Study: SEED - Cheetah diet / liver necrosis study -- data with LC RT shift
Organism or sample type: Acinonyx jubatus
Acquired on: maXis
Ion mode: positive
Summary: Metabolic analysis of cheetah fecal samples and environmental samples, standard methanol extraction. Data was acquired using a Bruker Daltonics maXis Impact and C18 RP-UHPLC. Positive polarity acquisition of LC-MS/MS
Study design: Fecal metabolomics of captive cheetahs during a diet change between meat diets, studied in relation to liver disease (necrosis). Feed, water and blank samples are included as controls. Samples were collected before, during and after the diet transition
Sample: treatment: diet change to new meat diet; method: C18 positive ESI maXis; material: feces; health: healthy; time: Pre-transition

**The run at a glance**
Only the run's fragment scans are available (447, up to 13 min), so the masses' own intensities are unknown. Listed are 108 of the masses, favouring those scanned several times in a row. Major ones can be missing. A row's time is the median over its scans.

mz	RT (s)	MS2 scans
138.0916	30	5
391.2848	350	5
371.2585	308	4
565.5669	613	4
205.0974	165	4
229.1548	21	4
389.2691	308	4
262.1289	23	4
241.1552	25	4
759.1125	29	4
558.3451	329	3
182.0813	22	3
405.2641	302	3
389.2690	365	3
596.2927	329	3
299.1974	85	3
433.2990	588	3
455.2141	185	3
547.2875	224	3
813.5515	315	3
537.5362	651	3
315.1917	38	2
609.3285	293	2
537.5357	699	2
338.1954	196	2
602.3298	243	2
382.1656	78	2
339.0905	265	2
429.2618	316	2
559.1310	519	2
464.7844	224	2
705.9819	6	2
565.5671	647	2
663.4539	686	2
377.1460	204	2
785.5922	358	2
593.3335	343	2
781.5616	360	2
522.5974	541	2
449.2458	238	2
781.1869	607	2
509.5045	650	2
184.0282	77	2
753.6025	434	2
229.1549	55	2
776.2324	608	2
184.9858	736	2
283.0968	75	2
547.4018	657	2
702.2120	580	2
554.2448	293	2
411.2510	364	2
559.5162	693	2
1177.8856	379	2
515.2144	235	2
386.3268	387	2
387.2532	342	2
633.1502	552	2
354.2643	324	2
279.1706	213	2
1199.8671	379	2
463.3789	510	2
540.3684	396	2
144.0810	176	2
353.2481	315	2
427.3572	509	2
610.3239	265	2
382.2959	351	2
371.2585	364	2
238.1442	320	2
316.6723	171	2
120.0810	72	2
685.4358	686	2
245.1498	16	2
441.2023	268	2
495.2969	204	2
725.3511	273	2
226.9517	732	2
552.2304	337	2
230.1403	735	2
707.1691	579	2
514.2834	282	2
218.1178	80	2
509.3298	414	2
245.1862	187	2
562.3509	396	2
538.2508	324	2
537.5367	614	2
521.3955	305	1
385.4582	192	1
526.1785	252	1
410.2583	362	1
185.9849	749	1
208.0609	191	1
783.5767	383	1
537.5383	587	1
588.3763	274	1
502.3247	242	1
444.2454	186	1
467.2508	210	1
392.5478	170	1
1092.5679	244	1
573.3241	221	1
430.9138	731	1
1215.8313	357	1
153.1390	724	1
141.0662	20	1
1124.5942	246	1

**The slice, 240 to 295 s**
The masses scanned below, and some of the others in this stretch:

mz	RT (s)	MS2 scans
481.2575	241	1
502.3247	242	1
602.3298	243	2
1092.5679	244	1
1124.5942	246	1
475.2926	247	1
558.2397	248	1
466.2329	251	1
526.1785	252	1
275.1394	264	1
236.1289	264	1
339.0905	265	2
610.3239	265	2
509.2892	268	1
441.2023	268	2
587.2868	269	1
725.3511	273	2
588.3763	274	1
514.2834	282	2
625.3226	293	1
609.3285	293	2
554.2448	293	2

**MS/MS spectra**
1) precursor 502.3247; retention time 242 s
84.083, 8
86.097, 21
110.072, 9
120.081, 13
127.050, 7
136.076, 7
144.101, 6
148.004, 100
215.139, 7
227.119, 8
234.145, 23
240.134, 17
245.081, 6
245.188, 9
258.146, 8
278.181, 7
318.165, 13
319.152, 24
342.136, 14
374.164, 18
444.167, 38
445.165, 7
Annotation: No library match. No confident formula. Small ions: 136.076 C8H10NO+, 120.081 C8H10N+, 86.097 C5H12N+.

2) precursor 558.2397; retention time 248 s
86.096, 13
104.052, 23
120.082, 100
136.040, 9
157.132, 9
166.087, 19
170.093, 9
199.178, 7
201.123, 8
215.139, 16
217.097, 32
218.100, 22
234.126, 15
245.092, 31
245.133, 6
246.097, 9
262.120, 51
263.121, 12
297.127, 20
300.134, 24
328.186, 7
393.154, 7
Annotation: [M+H]+ of C27H35N5O6S; probably CSCCC(NC(=O)C(CC(N)=O)NC(=O)C(N)Cc1ccccc1)C(=O)NC(Cc1ccccc1)C(=O)O or a near isomer. Confidence 0.73. Likely class: Polypeptides.
Peak assignments:
86.096 C5H12N+
104.052 C4H10NS+
120.082 C8H10N+
136.040 C7H6NO2+
166.087 C9H12NO2+
170.093 C7H12N3O2+
201.123 C9H17N2O3+
215.139 C10H19N2O3+
217.097 C12H13N2O2+
218.100 C13H16NS+
234.126 C14H18O3+•
245.133 C19H17+
393.154 C24H25O3S+

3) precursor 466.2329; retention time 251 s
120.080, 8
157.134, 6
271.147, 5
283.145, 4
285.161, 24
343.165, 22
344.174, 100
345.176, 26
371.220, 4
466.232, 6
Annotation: Ion formula probably C26H32N3O5+. Possibly formed in the source. Confidence 0.72.
Peak assignments:
120.080 C8H10N+
157.134 C8H17N2O+
283.145 C17H19N2O2+
285.161 C17H21N2O2+
343.165 C19H23N2O4+
344.174 C19H24N2O4+•
466.232 C26H32N3O5+ (precursor)

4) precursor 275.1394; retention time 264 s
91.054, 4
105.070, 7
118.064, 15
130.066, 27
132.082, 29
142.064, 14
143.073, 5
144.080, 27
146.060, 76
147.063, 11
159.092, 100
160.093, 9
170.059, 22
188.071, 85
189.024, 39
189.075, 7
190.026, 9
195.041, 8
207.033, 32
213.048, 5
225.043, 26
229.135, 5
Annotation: C15H19N2O3+; most likely C15H18N2O3 as [M+H]+. No structure assigned. Confidence 0.91. Likely class: Carboxylic acids and derivatives. A better scan would help confirm this.
Peak assignments:
91.054 C7H7+
105.070 C8H9+
144.080 C10H10N+
146.060 C9H8NO+
159.092 C10H11N2+
170.059 C11H8NO+
188.071 C11H10NO2+ (C4H9NO lost)
Ranked candidates for C15H18N2O3 [M+H]+:
C4:0 N-Acyl Tryptophan, CCCC(=O)NC(Cc1c[nH]c2ccccc12)C(=O)O (in silico), p=12%
3-(1H-indol-3-yl)-2-(2-methylpropanamido)propanoic acid, CC(C)C(=O)NC(Cc1c[nH]c2ccccc12)C(=O)O, p=10%
something else, p=78%

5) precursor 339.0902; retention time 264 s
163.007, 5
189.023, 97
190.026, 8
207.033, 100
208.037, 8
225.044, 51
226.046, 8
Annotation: Reads as siloxane background ion. Confidence 0.95.

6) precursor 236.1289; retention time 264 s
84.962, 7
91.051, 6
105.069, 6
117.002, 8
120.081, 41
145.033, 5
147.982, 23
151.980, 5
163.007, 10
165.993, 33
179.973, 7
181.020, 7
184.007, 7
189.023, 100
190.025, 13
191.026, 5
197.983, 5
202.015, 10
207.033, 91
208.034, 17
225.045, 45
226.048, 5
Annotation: Likely calcium adduct ion: CaC8H21N4Na+. Confidence 0.82.

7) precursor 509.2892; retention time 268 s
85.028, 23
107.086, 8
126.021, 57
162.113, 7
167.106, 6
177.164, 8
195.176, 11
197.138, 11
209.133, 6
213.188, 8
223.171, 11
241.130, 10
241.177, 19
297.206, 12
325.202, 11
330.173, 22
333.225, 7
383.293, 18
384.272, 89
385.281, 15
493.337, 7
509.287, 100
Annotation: C23H45N2O8S+; most likely C23H44N2O8S as [M+H]+. No structure assigned. A better scan would help confirm this. Confidence 0.86.
Peak assignments:
85.028 C4H5O2+
107.086 C8H11+
162.113 C7H16NO3+
167.106 C10H15O2+
177.164 C13H21+
297.206 C17H29O4+
325.202 C18H29O5+
330.173 C16H28NO4S+
333.225 C21H33OS+
383.293 C21H39N2O4+
509.287 C23H45N2O8S+ (precursor)
Ranked candidates for C23H44N2O8S [M+H]+:
C[N+](C)(C)CC(CC(=O)[O-])OC(=O)CCCCCCCCCCCCC(=O)NCCS(=O)(=O)O (in silico), p=18%
something else, p=82%

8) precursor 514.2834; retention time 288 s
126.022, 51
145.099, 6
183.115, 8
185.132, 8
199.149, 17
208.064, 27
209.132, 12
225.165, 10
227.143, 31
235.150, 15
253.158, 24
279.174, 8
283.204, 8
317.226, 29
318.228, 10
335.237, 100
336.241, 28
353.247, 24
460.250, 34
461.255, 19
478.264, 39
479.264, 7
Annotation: Tentatively 7-oxo-taurodeoxycholate, CC(CCC(=O)NCCS(=O)(=O)O)C1CCC2C3C(=O)CC4CC(O)CCC4(C)C3CC(O)C12C (C26H43NO7S, [M+H]+). Confidence 0.52. Likely class: Steroids and steroid derivatives.
Peak assignments:
126.022 C2H8NO3S+
185.132 C14H17+
199.149 C15H19+
208.064 C7H14NO4S+
209.132 C16H17+
227.143 C16H19O+
253.158 C18H21O+
279.174 C20H23O+
317.226 C24H29+
335.237 C24H31O+
353.247 C24H33O2+
460.250 C23H40O7S+•
478.264 C26H40NO5S+ (2 H2O lost)
Ranked candidates for C26H43NO7S [M+H]+:
7-oxo-taurodeoxycholate, CC(CCC(=O)NCCS(=O)(=O)O)C1CCC2C3C(=O)CC4CC(O)CCC4(C)C3CC(O)C12C, p=52%
something else, p=48%

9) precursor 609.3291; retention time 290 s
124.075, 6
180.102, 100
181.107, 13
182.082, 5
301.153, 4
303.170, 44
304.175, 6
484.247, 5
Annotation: C33H45N4O7+; most likely C33H44N4O7 as [M+H]+. No structure assigned. Confidence 0.87. Likely class: Tetrapyrroles and derivatives.
Peak assignments:
180.102 C10H14NO2+
182.082 C9H12NO3+
303.170 C17H23N2O3+

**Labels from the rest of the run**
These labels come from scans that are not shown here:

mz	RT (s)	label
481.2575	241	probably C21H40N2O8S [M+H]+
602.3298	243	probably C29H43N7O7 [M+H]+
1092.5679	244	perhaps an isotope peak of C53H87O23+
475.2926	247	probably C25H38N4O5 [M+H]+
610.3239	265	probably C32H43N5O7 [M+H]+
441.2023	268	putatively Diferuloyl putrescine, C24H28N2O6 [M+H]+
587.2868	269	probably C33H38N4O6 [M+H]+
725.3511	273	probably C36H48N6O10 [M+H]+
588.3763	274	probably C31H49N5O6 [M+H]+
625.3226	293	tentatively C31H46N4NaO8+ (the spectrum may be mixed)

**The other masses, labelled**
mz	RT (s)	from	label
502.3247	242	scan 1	unassigned
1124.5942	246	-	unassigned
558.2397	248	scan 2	likely CSCCC(NC(=O)C(CC(N)=O)NC(=O)C(N)Cc1ccccc1)C(=O)NC(Cc1ccccc1)C(=O)O or an isomer, C27H35N5O6S [M+H]+
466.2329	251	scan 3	tentatively C26H32N3O5+
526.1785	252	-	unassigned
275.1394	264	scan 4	probably C15H18N2O3 [M+H]+
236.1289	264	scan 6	probably a calcium adduct ion
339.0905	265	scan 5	probably a siloxane background ion
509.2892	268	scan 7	probably C23H44N2O8S [M+H]+
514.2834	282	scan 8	tentatively 7-oxo-taurodeoxycholate, C26H43NO7S [M+H]+
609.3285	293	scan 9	probably C33H44N4O7 [M+H]+
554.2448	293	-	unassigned